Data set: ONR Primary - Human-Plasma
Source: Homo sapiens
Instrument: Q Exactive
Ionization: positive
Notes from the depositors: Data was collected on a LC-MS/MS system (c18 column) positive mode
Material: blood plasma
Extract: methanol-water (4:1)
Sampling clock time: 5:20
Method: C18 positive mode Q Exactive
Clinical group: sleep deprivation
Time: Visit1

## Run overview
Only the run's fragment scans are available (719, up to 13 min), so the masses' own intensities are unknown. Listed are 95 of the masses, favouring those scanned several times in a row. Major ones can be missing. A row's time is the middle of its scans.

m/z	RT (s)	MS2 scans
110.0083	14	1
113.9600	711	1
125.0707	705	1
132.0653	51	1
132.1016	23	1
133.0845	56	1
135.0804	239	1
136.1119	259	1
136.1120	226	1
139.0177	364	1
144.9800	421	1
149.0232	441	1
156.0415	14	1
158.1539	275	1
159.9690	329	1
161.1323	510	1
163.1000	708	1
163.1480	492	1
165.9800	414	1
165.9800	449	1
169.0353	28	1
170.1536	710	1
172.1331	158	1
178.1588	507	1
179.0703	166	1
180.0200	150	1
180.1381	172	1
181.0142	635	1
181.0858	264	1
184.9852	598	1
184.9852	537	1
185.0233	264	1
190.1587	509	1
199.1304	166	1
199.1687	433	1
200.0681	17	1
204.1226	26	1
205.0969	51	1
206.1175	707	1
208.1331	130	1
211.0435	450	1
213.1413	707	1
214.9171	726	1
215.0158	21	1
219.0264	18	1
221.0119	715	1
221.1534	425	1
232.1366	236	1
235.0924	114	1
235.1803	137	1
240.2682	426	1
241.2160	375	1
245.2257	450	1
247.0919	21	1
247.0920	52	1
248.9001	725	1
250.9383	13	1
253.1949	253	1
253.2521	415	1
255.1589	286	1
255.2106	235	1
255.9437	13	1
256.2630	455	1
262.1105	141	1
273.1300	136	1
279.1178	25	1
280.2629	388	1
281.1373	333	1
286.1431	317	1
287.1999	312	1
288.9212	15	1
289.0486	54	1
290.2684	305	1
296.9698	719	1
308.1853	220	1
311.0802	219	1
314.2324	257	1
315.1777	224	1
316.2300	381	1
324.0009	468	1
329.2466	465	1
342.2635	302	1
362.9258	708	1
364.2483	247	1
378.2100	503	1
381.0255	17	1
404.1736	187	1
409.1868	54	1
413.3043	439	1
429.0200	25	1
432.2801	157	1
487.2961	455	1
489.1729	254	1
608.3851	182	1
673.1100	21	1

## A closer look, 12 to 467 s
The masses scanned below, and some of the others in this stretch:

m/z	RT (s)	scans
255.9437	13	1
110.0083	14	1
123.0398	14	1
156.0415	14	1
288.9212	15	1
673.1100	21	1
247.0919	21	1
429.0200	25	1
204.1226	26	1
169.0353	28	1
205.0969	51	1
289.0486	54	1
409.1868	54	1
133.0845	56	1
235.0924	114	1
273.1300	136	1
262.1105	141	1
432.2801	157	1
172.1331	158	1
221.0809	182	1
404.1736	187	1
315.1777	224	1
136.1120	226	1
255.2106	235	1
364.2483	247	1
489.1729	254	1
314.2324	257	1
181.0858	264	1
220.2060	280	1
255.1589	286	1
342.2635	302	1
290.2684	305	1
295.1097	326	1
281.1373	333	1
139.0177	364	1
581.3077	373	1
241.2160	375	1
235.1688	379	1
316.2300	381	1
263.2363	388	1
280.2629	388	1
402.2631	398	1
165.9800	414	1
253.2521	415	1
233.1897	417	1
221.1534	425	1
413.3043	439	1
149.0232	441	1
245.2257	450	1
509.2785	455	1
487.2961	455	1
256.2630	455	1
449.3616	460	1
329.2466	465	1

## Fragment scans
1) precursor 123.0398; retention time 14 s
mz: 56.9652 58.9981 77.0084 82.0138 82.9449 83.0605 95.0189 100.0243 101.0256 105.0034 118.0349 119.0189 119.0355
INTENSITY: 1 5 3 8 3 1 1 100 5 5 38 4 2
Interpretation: Probably not a sample metabolite as such: magnesium adduct ion, MgC4H7N2O+. (p = 0.89)

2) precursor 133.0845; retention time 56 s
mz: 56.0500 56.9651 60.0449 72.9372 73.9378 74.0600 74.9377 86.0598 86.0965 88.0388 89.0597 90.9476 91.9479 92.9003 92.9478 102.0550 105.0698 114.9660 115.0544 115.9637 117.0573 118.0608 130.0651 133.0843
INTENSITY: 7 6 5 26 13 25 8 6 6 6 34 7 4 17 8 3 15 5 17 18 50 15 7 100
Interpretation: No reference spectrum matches. No formula scored well. Low-mass fragments fit 102.0550 C4H8NO2+, 89.0597 C4H9O2+, 88.0388 C3H6NO2+, 86.0598 C4H8NO+, 74.0600 C3H8NO+, 60.0449 C2H6NO+, 56.0500 C3H6N+. Commonly read as 89.0597 (polyethylene glycol unit), though other structures fit.

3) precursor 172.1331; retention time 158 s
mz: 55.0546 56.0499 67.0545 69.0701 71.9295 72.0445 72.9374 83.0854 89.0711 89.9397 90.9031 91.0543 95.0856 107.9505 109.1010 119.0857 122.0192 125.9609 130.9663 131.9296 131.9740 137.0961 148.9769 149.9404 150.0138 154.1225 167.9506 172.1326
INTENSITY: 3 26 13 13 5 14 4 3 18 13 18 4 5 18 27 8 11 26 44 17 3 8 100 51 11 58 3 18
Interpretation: The ion is C9H18NO2+. Some main peaks are unassigned, so the spectrum may be mixed.

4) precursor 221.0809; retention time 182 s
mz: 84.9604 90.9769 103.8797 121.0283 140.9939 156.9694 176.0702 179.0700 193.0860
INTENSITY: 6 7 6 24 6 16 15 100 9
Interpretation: The ion is C12H13O4+. A better scan would help confirm this. (p = 0.95).
Structure candidates for C12H14O5 [M+H-H2O]+, most likely first:
  3-carboxy-4-methyl-5-propylene-2-furanpropanoic acid, CC=Cc1oc(CCC(=O)O)c(C(=O)O)c1C 22%
  3,4-dimethyl-5-carboxyethyl-2-furanacrylic acid, Cc1c(C=CC(=O)O)oc(CCC(=O)O)c1C 4%
  not listed 74%
Annotated peaks:
  121.0283 C7H5O2+
  179.0700 C10H11O3+
  193.0860 C11H13O3+

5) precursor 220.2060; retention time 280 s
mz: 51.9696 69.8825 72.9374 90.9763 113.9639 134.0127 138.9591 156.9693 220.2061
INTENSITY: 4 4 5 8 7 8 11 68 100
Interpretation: Reads as inorganic or metal-containing ion. (p = 0.80)

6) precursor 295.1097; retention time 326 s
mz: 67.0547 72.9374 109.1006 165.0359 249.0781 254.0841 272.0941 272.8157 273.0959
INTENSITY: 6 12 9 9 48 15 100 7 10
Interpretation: Probably not a sample metabolite as such: iron adduct ion, FeC13H23N2O2+. (p = 0.70)

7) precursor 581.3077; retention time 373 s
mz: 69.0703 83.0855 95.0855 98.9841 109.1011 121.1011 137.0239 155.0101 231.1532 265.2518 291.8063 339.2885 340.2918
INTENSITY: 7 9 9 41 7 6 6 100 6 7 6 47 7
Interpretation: Tentatively the lipid LPI 18:1 (C27H51O12P, [M+H-H2O]+). (p = 0.54).
Annotated peaks:
  69.0703 C5H9+
  83.0855 C6H11+
  95.0855 C7H11+
  98.9841 H4O4P+
  109.1011 C8H13+
  121.1011 C9H13+
  137.0239 C7H5O3+
  155.0101 C3H8O5P+
  265.2518 C18H33O+
  339.2885 C21H39O3+

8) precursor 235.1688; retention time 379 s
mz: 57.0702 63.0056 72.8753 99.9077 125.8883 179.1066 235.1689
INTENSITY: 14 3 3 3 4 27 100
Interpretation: Likely formula C15H22O2 ([M+H]+, ion C15H23O2+). (p = 0.95).
Structure candidates for C15H22O2 [M+H]+, most likely first:
  3,5-Ditert-butyl-4-hydroxybenzaldehyde, CC(C)(C)c1cc(C=O)cc(C(C)(C)C)c1O 46%
  3,5-Di-tert-butylsalicylaldehyde, CC(C)(C)c1cc(C=O)c(O)c(C(C)(C)C)c1 5%
  not listed 49%
Annotated peaks:
  57.0702 C4H9+
  179.1066 C11H15O2+
  235.1689 C15H23O2+ (precursor)

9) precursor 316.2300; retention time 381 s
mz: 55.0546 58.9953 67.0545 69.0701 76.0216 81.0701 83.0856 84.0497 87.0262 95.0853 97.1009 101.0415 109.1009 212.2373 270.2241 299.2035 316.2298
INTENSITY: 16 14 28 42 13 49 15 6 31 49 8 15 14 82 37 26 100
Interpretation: Likely formula C17H33NO2S ([M+H]+, ion C17H34NO2S+). (p = 0.96). Class: Carboxylic acids and derivatives.
Structure candidates for C17H33NO2S [M+H]+, most likely first:
  2-tridecyl-1,3-thiazolidine-4-carboxylic acid, CCCCCCCCCCCCCC1NC(C(=O)O)CS1 42%
  not listed 58%
Annotated peaks:
  55.0546 C4H7+
  58.9953 C2H3S+
  67.0545 C5H7+
  69.0701 C5H9+
  76.0216 C2H6NS+
  81.0701 C6H9+
  83.0856 C6H11+
  87.0262 C4H7S+
  95.0853 C7H11+
  97.1009 C7H13+
  101.0415 C5H9S+
  109.1009 C8H13+
  212.2373 C14H30N+
  270.2241 C16H32NS+
  299.2035 C17H31O2S+
  316.2298 C17H34NO2S+ (precursor)

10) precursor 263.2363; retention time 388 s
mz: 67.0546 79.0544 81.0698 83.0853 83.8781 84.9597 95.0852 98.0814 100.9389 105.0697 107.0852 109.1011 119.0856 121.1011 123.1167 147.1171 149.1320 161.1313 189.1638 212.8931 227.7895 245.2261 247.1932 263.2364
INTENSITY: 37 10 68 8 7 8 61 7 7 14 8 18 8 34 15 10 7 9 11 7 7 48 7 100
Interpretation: The ion is C18H31O+. (p = 1.00).
Annotated peaks:
  67.0546 C5H7+
  79.0544 C6H7+
  81.0698 C6H9+
  83.0853 C6H11+
  95.0852 C7H11+
  105.0697 C8H9+
  107.0852 C8H11+
  109.1011 C8H13+
  119.0856 C9H11+
  121.1011 C9H13+
  123.1167 C9H15+
  147.1171 C11H15+
  149.1320 C11H17+
  189.1638 C14H21+
  245.2261 C18H29+
  263.2364 C18H31O+ (precursor)

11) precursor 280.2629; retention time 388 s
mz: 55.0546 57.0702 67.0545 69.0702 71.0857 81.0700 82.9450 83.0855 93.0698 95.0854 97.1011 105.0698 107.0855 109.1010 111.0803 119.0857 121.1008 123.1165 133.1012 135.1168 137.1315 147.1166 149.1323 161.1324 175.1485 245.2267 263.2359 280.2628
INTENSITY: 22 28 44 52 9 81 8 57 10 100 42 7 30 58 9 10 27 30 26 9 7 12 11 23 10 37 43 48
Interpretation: The ion is C18H34NO+. (p = 1.00). Class: Fatty Acyls.
Annotated peaks:
  55.0546 C4H7+
  57.0702 C4H9+
  67.0545 C5H7+
  69.0702 C5H9+
  71.0857 C5H11+
  81.0700 C6H9+
  83.0855 C6H11+
  93.0698 C7H9+
  95.0854 C7H11+
  97.1011 C7H13+
  105.0698 C8H9+
  107.0855 C8H11+
  109.1010 C8H13+
  111.0803 C7H11O+
  119.0857 C9H11+
  121.1008 C9H13+
  123.1165 C9H15+
  133.1012 C10H13+
  135.1168 C10H15+
  137.1315 C10H17+
  147.1166 C11H15+
  149.1323 C11H17+
  245.2267 C18H29+
  263.2359 C18H31O+
  280.2628 C18H34NO+ (precursor)

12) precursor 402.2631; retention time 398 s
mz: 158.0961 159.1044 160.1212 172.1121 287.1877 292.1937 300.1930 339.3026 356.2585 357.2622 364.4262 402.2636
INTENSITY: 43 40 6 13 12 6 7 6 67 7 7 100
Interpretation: Likely formula C24H35NO4 ([M+H]+, ion C24H36NO4+). (p = 0.94). Class: Carboxylic acids and derivatives.
Annotated peaks:
  158.0961 C11H12N+
  159.1044 C11H13N+•
  172.1121 C12H14N+
  287.1877 C18H25NO2+•
  356.2585 C23H34NO2+
  402.2636 C24H36NO4+ (precursor)

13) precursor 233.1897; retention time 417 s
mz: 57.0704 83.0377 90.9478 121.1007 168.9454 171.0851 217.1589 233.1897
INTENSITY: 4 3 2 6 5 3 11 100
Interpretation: The ion is C16H25O+. (p = 0.93).
Annotated peaks:
  57.0704 C4H9+
  121.1007 C9H13+
  217.1589 C15H21O+
  233.1897 C16H25O+ (precursor)

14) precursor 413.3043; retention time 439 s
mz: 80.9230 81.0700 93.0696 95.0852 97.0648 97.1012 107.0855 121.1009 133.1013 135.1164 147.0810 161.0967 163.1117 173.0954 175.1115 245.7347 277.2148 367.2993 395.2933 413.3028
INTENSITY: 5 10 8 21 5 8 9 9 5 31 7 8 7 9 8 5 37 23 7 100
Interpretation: The ion is C27H41O3+. (p = 1.00). Class: Steroids and steroid derivatives.
Annotated peaks:
  81.0700 C6H9+
  93.0696 C7H9+
  95.0852 C7H11+
  97.0648 C6H9O+
  97.1012 C7H13+
  107.0855 C8H11+
  121.1009 C9H13+
  133.1013 C10H13+
  135.1164 C10H15+
  147.0810 C10H11O+
  161.0967 C11H13O+
  163.1117 C11H15O+
  173.0954 C12H13O+
  175.1115 C12H15O+
  277.2148 C18H29O2+
  367.2993 C26H39O+
  395.2933 C27H39O2+
  413.3028 C27H41O3+ (precursor)

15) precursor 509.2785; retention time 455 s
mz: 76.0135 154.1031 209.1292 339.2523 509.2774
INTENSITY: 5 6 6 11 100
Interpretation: The ion is C29H43NaO4P+. This ion alone may not settle the call.

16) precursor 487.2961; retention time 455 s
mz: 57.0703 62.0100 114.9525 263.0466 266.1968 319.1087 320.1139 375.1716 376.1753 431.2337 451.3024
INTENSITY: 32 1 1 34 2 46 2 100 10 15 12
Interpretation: Tentatively CC(C)(C)c1cc2c(c(C(C)(C)C)c1)OP(=O)(O)Oc1c(cc(C(C)(C)C)cc1C(C)(C)C)C2 (C29H43O4P, [M+H]+). (p = 0.53). Class: Organic phosphoric acids and derivatives.
Structure candidates for C29H43O4P [M+H]+, most likely first:
  CC(C)(C)c1cc2c(c(C(C)(C)C)c1)OP(=O)(O)Oc1c(cc(C(C)(C)C)cc1C(C)(C)C)C2 53%
  CC(C)(C)c1ccc2c(C(C)(C)C)c1Cc1c(C(C)(C)C)ccc(c1C(C)(C)C)OP(=O)(O)O2 4%
  COP1(=O)Oc2c(cc(C(C)(C)C)cc2C(C)(C)C)-c2cc(C(C)(C)C)cc(C(C)(C)C)c2O1 4%
  CC(C)(C)c1cc2c(c(C(C)(C)C)c1)Cc1c(cc(C(C)(C)C)cc1C(C)(C)C)OP(=O)(O)O2 4%
  not listed 35%
Annotated peaks:
  57.0703 C4H9+
  263.0466 C13H12O4P+
  319.1087 C17H20O4P+
  375.1716 C21H28O4P+
  431.2337 C25H36O4P+

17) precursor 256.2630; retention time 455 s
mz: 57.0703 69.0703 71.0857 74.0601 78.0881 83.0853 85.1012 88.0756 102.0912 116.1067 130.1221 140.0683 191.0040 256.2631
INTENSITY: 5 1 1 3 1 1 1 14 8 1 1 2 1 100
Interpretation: Neutral formula C16H33NO ([M+H]+); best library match Palmitamide, SMILES C(CCCCC)CCCCCCCCCC(N)=O. Chain, branch and double-bond positions are not determined. Belongs to Fatty Acyls.
Annotated peaks:
  57.0703 C4H9+
  69.0703 C5H9+
  71.0857 C5H11+
  74.0601 C3H8NO+
  83.0853 C6H11+
  85.1012 C6H13+
  88.0756 C4H10NO+
  102.0912 C5H12NO+
  116.1067 C6H14NO+
  130.1221 C7H16NO+
  256.2631 C16H34NO+ (precursor)

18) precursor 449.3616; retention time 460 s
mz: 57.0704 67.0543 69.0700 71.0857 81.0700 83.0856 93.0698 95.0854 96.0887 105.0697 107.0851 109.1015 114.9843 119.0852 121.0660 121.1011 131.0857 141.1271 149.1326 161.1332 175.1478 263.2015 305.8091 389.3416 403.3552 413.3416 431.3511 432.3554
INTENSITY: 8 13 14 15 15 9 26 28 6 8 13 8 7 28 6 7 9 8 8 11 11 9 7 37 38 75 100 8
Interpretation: The ion is C28H49O4+. (p = 1.00).
Annotated peaks:
  57.0704 C4H9+
  67.0543 C5H7+
  69.0700 C5H9+
  71.0857 C5H11+
  81.0700 C6H9+
  83.0856 C6H11+
  93.0698 C7H9+
  95.0854 C7H11+
  105.0697 C8H9+
  107.0851 C8H11+
  109.1015 C8H13+
  119.0852 C9H11+
  121.1011 C9H13+
  131.0857 C10H11+
  141.1271 C9H17O+
  149.1326 C11H17+
  161.1332 C12H17+
  175.1478 C13H19+
  389.3416 C26H45O2+
  403.3552 C27H47O2+
  413.3416 C28H45O2+
  431.3511 C28H47O3+

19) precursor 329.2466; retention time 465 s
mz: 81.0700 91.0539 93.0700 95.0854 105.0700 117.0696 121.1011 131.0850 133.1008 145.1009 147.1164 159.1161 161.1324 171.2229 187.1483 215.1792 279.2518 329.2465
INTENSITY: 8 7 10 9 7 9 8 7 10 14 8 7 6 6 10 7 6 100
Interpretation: The ion is C22H33O2+. (p = 1.00).
Annotated peaks:
  81.0700 C6H9+
  91.0539 C7H7+
  93.0700 C7H9+
  95.0854 C7H11+
  105.0700 C8H9+
  117.0696 C9H9+
  121.1011 C9H13+
  131.0850 C10H11+
  133.1008 C10H13+
  145.1009 C11H13+
  147.1164 C11H15+
  159.1161 C12H15+
  161.1324 C12H17+
  187.1483 C14H19+
  215.1792 C16H23+
  329.2465 C22H33O2+ (precursor)

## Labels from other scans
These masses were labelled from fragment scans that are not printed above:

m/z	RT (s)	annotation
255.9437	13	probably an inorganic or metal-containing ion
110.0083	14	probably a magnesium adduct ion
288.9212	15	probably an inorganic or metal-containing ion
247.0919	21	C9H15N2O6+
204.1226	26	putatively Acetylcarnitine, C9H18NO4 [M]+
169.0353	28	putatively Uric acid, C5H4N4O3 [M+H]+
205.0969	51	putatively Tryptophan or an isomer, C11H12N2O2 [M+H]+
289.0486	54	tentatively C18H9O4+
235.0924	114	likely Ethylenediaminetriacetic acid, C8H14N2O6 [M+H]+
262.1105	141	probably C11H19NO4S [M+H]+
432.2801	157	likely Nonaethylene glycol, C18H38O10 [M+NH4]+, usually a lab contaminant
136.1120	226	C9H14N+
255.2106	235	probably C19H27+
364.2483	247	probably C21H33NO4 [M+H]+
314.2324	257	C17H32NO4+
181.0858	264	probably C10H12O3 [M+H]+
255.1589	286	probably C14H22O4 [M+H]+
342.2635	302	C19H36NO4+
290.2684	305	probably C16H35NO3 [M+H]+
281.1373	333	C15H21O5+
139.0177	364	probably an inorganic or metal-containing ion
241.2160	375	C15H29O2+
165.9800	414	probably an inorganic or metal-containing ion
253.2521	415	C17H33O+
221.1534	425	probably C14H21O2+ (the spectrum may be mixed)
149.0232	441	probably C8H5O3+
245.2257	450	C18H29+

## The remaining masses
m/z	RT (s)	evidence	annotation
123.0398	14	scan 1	probably a magnesium adduct ion
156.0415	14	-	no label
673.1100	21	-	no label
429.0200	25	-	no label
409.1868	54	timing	probably [2M+H]+ of the molecule that gives 205.0969 (putatively Tryptophan or an isomer)
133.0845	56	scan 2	no label
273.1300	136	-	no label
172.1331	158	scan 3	probably C9H18NO2+ (the spectrum may be mixed)
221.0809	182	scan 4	probably C12H13O4+
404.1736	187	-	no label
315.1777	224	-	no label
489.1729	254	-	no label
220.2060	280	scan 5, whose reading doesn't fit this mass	no label
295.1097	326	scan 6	probably an iron adduct ion
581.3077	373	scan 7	tentatively LPI 18:1, C27H51O12P [M+H-H2O]+
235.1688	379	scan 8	probably C15H22O2 [M+H]+
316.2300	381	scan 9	probably C17H33NO2S [M+H]+
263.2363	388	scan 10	C18H31O+
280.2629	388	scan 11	C18H34NO+
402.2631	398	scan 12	probably C24H35NO4 [M+H]+
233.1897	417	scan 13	C16H25O+
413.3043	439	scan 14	C27H41O3+
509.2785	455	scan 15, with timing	probably [M+Na]+ of the molecule that gives 487.2961 (C29H43O4P), usually a lab contaminant
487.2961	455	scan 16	tentatively CC(C)(C)c1cc2c(c(C(C)(C)C)c1)OP(=O)(O)Oc1c(cc(C(C)(C)C)cc1C(C)(C)C)C2, C29H43O4P [M+H]+, usually a lab contaminant
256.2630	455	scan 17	putatively Palmitamide or an isomer, C16H33NO [M+H]+, usually a lab contaminant
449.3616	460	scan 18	C28H49O4+
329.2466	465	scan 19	C22H33O2+

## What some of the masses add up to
- At 51 s, 2 masses probably come from one molecule, putatively Tryptophan or an isomer (C11H12N2O2): 205.0969 [M+H]+ and 409.1868 [2M+H]+.
- At 455 s, 2 masses probably come from one molecule, tentatively CC(C)(C)c1cc2c(c(C(C)(C)C)c1)OP(=O)(O)Oc1c(cc(C(C)(C)C)cc1C(C)(C)C)C2 (C29H43O4P), usually a lab contaminant: 487.2961 [M+H]+ and 509.2785 [M+Na]+.